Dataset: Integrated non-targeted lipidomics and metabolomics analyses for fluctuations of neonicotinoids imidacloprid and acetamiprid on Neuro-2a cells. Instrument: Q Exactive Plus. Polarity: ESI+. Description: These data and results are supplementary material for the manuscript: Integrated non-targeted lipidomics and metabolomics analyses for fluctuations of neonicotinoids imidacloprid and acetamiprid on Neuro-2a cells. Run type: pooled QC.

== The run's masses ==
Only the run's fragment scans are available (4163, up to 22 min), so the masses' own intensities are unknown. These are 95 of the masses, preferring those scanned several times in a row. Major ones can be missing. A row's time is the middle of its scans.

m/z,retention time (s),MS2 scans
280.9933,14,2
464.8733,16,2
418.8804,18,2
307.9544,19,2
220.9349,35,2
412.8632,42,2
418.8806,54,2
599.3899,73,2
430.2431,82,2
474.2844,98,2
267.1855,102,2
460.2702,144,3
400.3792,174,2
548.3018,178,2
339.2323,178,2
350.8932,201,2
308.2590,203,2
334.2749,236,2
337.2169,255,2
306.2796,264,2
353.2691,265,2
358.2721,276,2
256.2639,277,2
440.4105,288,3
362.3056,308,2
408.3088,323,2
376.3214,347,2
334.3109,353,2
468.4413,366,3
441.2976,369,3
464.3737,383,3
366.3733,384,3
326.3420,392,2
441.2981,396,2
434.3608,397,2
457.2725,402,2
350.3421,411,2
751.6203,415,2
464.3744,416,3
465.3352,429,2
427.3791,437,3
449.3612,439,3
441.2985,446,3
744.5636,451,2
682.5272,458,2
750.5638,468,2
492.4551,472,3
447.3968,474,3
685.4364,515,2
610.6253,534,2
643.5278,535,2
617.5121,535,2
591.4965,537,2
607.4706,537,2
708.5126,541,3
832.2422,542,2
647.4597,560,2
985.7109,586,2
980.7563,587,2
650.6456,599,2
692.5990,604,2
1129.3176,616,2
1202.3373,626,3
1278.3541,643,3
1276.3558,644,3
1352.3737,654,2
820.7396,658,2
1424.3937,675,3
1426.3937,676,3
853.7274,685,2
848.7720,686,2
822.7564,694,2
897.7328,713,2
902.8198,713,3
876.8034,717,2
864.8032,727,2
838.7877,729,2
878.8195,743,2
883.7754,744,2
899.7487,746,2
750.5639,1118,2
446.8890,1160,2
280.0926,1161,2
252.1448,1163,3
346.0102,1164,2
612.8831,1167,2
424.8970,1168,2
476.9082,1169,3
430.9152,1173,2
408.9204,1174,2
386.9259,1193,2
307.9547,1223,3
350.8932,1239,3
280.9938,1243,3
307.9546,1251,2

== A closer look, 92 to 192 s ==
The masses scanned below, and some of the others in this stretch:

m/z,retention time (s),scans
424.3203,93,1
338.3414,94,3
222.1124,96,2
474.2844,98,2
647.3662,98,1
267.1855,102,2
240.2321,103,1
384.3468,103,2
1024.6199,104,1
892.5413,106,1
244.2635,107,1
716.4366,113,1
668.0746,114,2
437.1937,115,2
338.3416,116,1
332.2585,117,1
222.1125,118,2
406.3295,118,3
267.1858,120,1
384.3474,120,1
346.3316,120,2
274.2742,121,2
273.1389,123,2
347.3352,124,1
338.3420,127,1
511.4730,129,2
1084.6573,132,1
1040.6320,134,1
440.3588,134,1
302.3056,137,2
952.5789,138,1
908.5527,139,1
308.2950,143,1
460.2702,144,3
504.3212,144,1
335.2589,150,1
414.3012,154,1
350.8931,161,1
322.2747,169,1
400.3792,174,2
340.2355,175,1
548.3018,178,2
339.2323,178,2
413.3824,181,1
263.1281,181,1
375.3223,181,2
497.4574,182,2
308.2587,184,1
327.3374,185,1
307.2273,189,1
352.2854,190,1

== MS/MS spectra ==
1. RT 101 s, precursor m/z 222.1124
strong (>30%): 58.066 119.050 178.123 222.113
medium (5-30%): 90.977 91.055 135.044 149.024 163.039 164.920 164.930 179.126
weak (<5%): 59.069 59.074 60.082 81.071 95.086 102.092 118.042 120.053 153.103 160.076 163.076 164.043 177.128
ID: Composition C12H16NO3+; not identified further. Estimated probability 1.00.
Possible structures for C12H16NO3 [M]+ (probability):
- C[N+](C)(C)CC(=O)c1ccc(C(=O)O)cc1 (in silico): 9%
- C[N+](C)(C)C(C(=O)O)C(=O)c1ccccc1 (in silico): 7%
- something else: 84%
Peaks:
- 58.066 C3H8N+ loss of C9H8O3
- 91.055 C7H7+ loss of C5H9NO3
- 119.050 C8H7O+ loss of C4H9NO2
- 135.044 C8H7O2+ loss of C4H9NO
- 149.024 C8H5O3+ loss of C4H11N
- 163.039 C9H7O3+ loss of C3H9N
- 178.123 C11H16NO+ loss of CO2
- 222.113 C12H16NO3+ (precursor)

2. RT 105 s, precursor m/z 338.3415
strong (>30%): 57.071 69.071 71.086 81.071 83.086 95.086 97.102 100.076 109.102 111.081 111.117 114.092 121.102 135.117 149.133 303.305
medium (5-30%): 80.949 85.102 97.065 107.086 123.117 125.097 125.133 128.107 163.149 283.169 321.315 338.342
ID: Composition C22H44NO+; not identified further. Estimated probability 1.00.
Peaks:
- 57.071 C4H9+
- 69.071 C5H9+
- 71.086 C5H11+
- 81.071 C6H9+
- 83.086 C6H11+
- 85.102 C6H13+
- 95.086 C7H11+
- 97.065 C6H9O+
- 97.102 C7H13+
- 100.076 C5H10NO+
- 107.086 C8H11+
- 109.102 C8H13+
- 111.081 C7H11O+
- 111.117 C8H15+
- 114.092 C6H12NO+
- 121.102 C9H13+
- 125.097 C8H13O+
- 125.133 C9H17+
- 128.107 C7H14NO+
- 135.117 C10H15+
- 149.133 C11H17+
- 163.149 C12H19+
- 303.305 C22H39+ loss of H2O + NH3
- 321.315 C22H41O+ loss of NH3
- 338.342 C22H44NO+ (precursor)

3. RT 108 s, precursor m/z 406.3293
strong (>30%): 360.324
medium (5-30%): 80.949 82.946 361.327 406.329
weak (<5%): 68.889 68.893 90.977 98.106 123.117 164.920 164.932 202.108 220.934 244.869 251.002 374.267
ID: Composition C23H45NNaO3+; not identified further. This ion alone may not settle the call. Estimated probability 0.93.
Peaks:
- 360.324 C22H43NNaO+ loss of CH2O2
- 406.329 C23H45NNaO3+ (precursor)

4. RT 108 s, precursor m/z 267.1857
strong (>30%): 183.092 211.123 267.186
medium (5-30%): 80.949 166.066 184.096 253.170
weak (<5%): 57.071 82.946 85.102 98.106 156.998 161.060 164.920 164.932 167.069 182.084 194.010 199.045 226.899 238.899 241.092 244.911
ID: Composition C18H23N2+; not identified further. Estimated probability 0.97.
Peaks:
- 166.066 C12H8N+ loss of C6H15N
- 183.092 C12H11N2+ loss of C6H12
- 211.123 C14H15N2+ loss of C4H8
- 253.170 C17H21N2+ loss of CH2
- 267.186 C18H23N2+ (precursor)

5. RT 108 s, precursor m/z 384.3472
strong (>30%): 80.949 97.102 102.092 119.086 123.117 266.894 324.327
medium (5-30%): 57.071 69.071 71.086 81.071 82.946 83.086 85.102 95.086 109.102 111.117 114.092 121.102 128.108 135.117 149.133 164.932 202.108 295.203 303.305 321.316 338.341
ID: Composition C23H46NO3+; not identified further. Estimated probability 0.95.
Peaks:
- 57.071 C4H9+
- 69.071 C5H9+
- 71.086 C5H11+
- 81.071 C6H9+
- 83.086 C6H11+
- 85.102 C6H13+
- 95.086 C7H11+
- 97.102 C7H13+
- 102.092 C5H12NO+
- 109.102 C8H13+
- 111.117 C8H15+
- 114.092 C6H12NO+
- 119.086 C9H11+
- 121.102 C9H13+
- 128.108 C7H14NO+
- 135.117 C10H15+
- 149.133 C11H17+
- 303.305 C22H39+
- 321.316 C22H41O+ loss of CH5NO2
- 324.327 C21H42NO+ loss of C2H4O2

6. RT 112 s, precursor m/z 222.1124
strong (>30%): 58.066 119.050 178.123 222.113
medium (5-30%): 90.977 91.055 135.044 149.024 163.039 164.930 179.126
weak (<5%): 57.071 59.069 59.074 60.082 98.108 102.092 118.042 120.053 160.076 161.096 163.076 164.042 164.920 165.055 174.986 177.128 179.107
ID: Composition C12H16NO3+; not identified further. Estimated probability 1.00.
Possible structures for C12H16NO3 [M]+ (probability):
- C[N+](C)(C)CC(=O)c1ccc(C(=O)O)cc1 (in silico): 9%
- C[N+](C)(C)C(C(=O)O)C(=O)c1ccccc1 (in silico): 7%
- something else: 84%
Peaks:
- 58.066 C3H8N+ loss of C9H8O3
- 91.055 C7H7+ loss of C5H9NO3
- 119.050 C8H7O+ loss of C4H9NO2
- 135.044 C8H7O2+ loss of C4H9NO
- 149.024 C8H5O3+ loss of C4H11N
- 163.039 C9H7O3+ loss of C3H9N
- 178.123 C11H16NO+ loss of CO2
- 222.113 C12H16NO3+ (precursor)

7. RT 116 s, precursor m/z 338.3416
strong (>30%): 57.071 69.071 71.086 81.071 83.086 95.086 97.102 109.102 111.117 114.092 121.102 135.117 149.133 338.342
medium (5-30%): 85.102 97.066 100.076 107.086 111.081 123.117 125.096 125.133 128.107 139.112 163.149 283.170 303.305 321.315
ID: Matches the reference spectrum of FA 22:1 amide: C22H43NO, ion [M+H]+.
Peaks:
- 57.071 C4H9+
- 69.071 C5H9+
- 71.086 C5H11+
- 81.071 C6H9+
- 83.086 C6H11+
- 85.102 C6H13+
- 95.086 C7H11+
- 97.066 C6H9O+
- 97.102 C7H13+
- 100.076 C5H10NO+
- 107.086 C8H11+
- 109.102 C8H13+
- 111.081 C7H11O+
- 111.117 C8H15+
- 114.092 C6H12NO+
- 121.102 C9H13+
- 125.096 C8H13O+
- 125.133 C9H17+
- 128.107 C7H14NO+
- 135.117 C10H15+
- 139.112 C9H15O+ loss of C13H29N
- 149.133 C11H17+
- 163.149 C12H19+
- 303.305 C22H39+ loss of H2O + NH3
- 321.315 C22H41O+ loss of NH3
- 338.342 C22H44NO+ (precursor)

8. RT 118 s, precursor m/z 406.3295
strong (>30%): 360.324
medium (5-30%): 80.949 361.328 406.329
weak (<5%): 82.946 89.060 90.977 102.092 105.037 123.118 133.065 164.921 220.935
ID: Composition C23H45NNaO3+; not identified further. This ion alone may not settle the call. Estimated probability 0.93.
Peaks:
- 360.324 C22H43NNaO+ loss of CH2O2
- 406.329 C23H45NNaO3+ (precursor)

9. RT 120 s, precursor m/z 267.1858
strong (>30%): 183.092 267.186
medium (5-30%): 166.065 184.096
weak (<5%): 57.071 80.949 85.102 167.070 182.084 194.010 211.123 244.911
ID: Composition C18H23N2+; not identified further. Estimated probability 1.00.
Possible structures for C18H22N2 [M+H]+ (probability):
- CC(C)CC(C)N=C1C=CC(=Nc2ccccc2)C=C1: 30%
- CCC(C)C(C)N=C1C=CC(=Nc2ccccc2)C=C1: 4%
- something else: 66%
Peaks:
- 85.102 C6H13+ loss of C12H10N2
- 166.065 C12H8N+ loss of C6H15N
- 183.092 C12H11N2+ loss of C6H12
- 211.123 C14H15N2+ loss of C4H8
- 267.186 C18H23N2+ (precursor)

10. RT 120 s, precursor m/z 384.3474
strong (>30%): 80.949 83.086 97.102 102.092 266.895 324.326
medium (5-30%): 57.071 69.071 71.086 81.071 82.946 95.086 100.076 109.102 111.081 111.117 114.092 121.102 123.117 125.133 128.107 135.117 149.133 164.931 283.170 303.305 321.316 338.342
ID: Composition C23H46NO3+; not identified further. Estimated probability 0.95.
Peaks:
- 57.071 C4H9+
- 69.071 C5H9+
- 71.086 C5H11+
- 81.071 C6H9+
- 83.086 C6H11+
- 95.086 C7H11+
- 97.102 C7H13+
- 100.076 C5H10NO+
- 102.092 C5H12NO+
- 109.102 C8H13+
- 111.081 C7H11O+
- 111.117 C8H15+
- 114.092 C6H12NO+
- 121.102 C9H13+
- 125.133 C9H17+
- 128.107 C7H14NO+
- 135.117 C10H15+
- 149.133 C11H17+
- 303.305 C22H39+
- 321.316 C22H41O+ loss of CH5NO2
- 324.326 C21H42NO+ loss of C2H4O2
- 338.342 C22H44NO+ loss of CH2O2

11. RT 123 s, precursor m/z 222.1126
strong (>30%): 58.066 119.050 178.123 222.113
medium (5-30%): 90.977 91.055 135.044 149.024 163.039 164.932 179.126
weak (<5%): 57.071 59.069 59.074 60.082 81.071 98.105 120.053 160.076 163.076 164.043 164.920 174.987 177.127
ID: Composition C12H16NO3+; not identified further. Estimated probability 1.00.
Possible structures for C12H16NO3 [M]+ (probability):
- C[N+](C)(C)CC(=O)c1ccc(C(=O)O)cc1 (in silico): 9%
- C[N+](C)(C)C(C(=O)O)C(=O)c1ccccc1 (in silico): 7%
- something else: 84%
Peaks:
- 58.066 C3H8N+ loss of C9H8O3
- 91.055 C7H7+ loss of C5H9NO3
- 119.050 C8H7O+ loss of C4H9NO2
- 135.044 C8H7O2+ loss of C4H9NO
- 149.024 C8H5O3+ loss of C4H11N
- 163.039 C9H7O3+ loss of C3H9N
- 178.123 C11H16NO+ loss of CO2
- 222.113 C12H16NO3+ (precursor)

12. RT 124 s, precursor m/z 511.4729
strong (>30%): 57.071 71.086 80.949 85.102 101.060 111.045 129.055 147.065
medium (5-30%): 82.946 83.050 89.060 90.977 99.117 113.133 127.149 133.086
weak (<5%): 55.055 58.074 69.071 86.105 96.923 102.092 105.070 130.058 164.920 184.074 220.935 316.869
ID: Composition C32H63O4+; not identified further. Estimated probability 0.92.
Peaks:
- 57.071 C4H9+
- 71.086 C5H11+
- 83.050 C5H7O+
- 85.102 C6H13+
- 99.117 C7H15+
- 101.060 C5H9O2+
- 111.045 C6H7O2+
- 113.133 C8H17+
- 127.149 C9H19+
- 129.055 C6H9O3+
- 147.065 C6H11O4+

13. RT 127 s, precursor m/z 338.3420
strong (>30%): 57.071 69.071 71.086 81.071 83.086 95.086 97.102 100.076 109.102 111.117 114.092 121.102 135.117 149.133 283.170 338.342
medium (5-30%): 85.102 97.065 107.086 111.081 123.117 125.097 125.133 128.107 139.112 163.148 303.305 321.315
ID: Composition C22H44NO+; not identified further. Estimated probability 0.98.
Peaks:
- 57.071 C4H9+
- 69.071 C5H9+
- 71.086 C5H11+
- 81.071 C6H9+
- 83.086 C6H11+
- 85.102 C6H13+
- 95.086 C7H11+
- 97.065 C6H9O+
- 97.102 C7H13+
- 100.076 C5H10NO+
- 107.086 C8H11+
- 109.102 C8H13+
- 111.081 C7H11O+
- 111.117 C8H15+
- 114.092 C6H12NO+
- 121.102 C9H13+
- 125.097 C8H13O+
- 125.133 C9H17+
- 128.107 C7H14NO+
- 135.117 C10H15+
- 139.112 C9H15O+ loss of C13H29N
- 149.133 C11H17+
- 163.148 C12H19+
- 303.305 C22H39+ loss of H2O + NH3
- 338.342 C22H44NO+ (precursor)

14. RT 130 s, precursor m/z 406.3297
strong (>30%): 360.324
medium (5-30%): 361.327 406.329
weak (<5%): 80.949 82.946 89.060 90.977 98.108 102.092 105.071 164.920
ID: Composition C23H45NNaO3+; not identified further. This ion alone may not settle the call. Estimated probability 0.93.
Peaks:
- 360.324 C22H43NNaO+ loss of CH2O2
- 406.329 C23H45NNaO3+ (precursor)

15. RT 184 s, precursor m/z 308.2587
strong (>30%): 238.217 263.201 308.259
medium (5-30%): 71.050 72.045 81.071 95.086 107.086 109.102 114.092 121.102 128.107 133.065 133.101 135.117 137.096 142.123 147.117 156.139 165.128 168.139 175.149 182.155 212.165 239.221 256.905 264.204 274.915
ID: Composition C19H34NO2+; not identified further. Estimated probability 0.94.
Peaks:
- 71.050 C4H7O+
- 72.045 C3H6NO+
- 81.071 C6H9+
- 95.086 C7H11+
- 107.086 C8H11+
- 109.102 C8H13+ loss of C11H21NO2
- 114.092 C6H12NO+ loss of C13H22O
- 121.102 C9H13+ loss of C10H21NO2
- 128.107 C7H14NO+ loss of C12H20O
- 133.065 C9H9O+
- 133.101 C10H13+ loss of C9H21NO2
- 135.117 C10H15+ loss of C9H19NO2
- 137.096 C9H13O+ loss of C10H21NO
- 142.123 C8H16NO+ loss of C11H18O
- 147.117 C11H15+ loss of C8H19NO2
- 156.139 C9H18NO+ loss of C10H16O
- 165.128 C11H17O+ loss of C8H17NO
- 168.139 C10H18NO+ loss of C9H16O
- 175.149 C13H19+ loss of C6H15NO2
- 182.155 C11H20NO+ loss of C8H14O
- 212.165 C12H22NO2+ loss of C7H12
- 238.217 C15H28NO+ loss of C4H6O
- 263.201 C17H27O2+ loss of C2H7N
- 308.259 C19H34NO2+ (precursor)

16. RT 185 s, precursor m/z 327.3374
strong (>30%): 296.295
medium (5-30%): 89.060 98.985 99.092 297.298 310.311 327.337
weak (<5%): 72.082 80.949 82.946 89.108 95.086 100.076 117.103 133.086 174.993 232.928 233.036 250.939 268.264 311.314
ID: C20H43N2O+; most likely C20H42N2O as [M+H]+. No structure assigned. Estimated probability 0.98.
Possible structures for C20H42N2O [M+H]+ (probability):
- N-[3-(methylamino)propyl]hexadecanamide, CCCCCCCCCCCCCCCC(=O)NCCCNC: 24%
- CCCCCCCCCCCCCCCC(=O)N(C)CCCN (in silico): 3%
- something else: 73%
Peaks:
- 99.092 C5H11N2+
- 296.295 C19H38NO+ loss of CH5N
- 310.311 C20H40NO+ loss of NH3
- 327.337 C20H43N2O+ (precursor)

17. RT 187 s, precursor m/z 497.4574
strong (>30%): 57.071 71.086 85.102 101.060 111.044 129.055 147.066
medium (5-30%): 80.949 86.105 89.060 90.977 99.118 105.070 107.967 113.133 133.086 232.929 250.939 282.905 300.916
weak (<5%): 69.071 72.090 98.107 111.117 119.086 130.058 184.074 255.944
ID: Level 4: C31H60O4 | [M+H]+.
Peaks:
- 57.071 C4H9+
- 71.086 C5H11+
- 85.102 C6H13+
- 99.118 C7H15+
- 101.060 C5H9O2+
- 105.070 C8H9+
- 111.044 C6H7O2+
- 111.117 C8H15+
- 113.133 C8H17+
- 129.055 C6H9O3+
- 147.066 C6H11O4+

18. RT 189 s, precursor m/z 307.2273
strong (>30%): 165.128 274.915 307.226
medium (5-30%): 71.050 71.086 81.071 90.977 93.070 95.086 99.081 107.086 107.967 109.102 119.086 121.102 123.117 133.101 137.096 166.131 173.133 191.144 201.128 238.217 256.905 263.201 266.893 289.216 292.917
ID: Composition C19H31O3+; not identified further. Estimated probability 0.97.
Peaks:
- 71.050 C4H7O+
- 71.086 C5H11+
- 81.071 C6H9+
- 93.070 C7H9+
- 95.086 C7H11+
- 99.081 C6H11O+
- 107.086 C8H11+
- 109.102 C8H13+ loss of C11H18O3
- 119.086 C9H11+ loss of C10H20O3
- 121.102 C9H13+ loss of C10H18O3
- 133.101 C10H13+ loss of C9H18O3
- 137.096 C9H13O+ loss of C10H18O2
- 165.128 C11H17O+ loss of C8H14O2
- 173.133 C13H17+ loss of C6H14O3
- 191.144 C13H19O+ loss of C6H12O2
- 263.201 C17H27O2+ loss of C2H4O
- 289.216 C19H29O2+ loss of H2O
- 307.226 C19H31O3+ (precursor)

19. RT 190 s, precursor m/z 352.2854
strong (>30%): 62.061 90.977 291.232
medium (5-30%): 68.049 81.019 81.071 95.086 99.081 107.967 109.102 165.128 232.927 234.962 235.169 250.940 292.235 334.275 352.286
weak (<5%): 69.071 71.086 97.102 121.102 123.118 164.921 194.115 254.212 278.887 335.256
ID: C21H38NO3+; most likely C21H37NO3 as [M+H]+. No structure assigned. Estimated probability 0.96.
Peaks:
- 62.061 C2H8NO+
- 68.049 C4H6N+
- 81.071 C6H9+
- 95.086 C7H11+
- 99.081 C6H11O+
- 109.102 C8H13+
- 165.128 C11H17O+ loss of C10H21NO2
- 291.232 C19H31O2+ loss of C2H7NO
- 334.275 C21H36NO2+ loss of H2O
- 352.286 C21H38NO3+ (precursor)

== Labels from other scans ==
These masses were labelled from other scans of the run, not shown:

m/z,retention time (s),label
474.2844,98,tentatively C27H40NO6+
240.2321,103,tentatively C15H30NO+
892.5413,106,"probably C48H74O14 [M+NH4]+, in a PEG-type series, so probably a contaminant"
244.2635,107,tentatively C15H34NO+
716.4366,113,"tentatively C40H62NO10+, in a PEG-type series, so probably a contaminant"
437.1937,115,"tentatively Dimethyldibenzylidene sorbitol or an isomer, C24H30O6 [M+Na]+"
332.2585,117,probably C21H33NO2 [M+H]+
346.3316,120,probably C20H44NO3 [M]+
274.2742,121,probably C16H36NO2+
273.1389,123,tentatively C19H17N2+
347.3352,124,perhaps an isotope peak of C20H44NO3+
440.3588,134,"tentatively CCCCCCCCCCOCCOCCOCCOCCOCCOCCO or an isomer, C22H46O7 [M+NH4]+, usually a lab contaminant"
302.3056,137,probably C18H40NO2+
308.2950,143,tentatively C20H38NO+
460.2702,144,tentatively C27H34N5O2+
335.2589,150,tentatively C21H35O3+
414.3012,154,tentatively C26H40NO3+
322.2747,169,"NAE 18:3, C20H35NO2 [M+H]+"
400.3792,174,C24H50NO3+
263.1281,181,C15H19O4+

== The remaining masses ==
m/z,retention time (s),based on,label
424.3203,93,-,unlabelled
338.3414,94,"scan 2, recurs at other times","C22H44NO+ (perhaps background, or a peak's tail)"
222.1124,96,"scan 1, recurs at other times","C12H16NO3+ (perhaps background, or a peak's tail)"
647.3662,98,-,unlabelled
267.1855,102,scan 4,C18H23N2+
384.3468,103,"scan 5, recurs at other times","C23H46NO3+ (perhaps background, or a peak's tail)"
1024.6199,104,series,"likely a PEG-type polymer or detergent, one of a series with steps of C2H4O"
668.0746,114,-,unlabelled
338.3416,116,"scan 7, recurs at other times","putatively FA 22:1 amide, C22H43NO [M+H]+, usually a lab contaminant (perhaps background, or a peak's tail)"
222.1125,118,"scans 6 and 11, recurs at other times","C12H16NO3+ (perhaps background, or a peak's tail)"
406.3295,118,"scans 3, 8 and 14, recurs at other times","probably C23H45NNaO3+ (perhaps background, or a peak's tail)"
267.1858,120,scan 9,C18H23N2+
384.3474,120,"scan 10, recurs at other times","C23H46NO3+ (perhaps background, or a peak's tail)"
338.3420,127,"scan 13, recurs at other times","C22H44NO+ (perhaps background, or a peak's tail)"
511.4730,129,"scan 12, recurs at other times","C32H63O4+ (perhaps background, or a peak's tail)"
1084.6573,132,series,"likely a PEG-type polymer or detergent, one of a series with steps of C2H4O"
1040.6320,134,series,"likely a PEG-type polymer or detergent, one of a series with steps of C2H4O"
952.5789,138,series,"likely a PEG-type polymer or detergent, one of a series with steps of C2H4O"
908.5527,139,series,"likely a PEG-type polymer or detergent, one of a series with steps of C2H4O"
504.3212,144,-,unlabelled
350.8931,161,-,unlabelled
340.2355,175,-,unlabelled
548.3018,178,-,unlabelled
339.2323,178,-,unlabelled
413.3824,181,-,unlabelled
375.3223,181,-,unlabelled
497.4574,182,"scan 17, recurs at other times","probably C31H60O4 [M+H]+ (perhaps background, or a peak's tail)"
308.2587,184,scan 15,C19H34NO2+
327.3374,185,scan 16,probably C20H42N2O [M+H]+
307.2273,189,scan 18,C19H31O3+
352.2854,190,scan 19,probably C21H37NO3 [M+H]+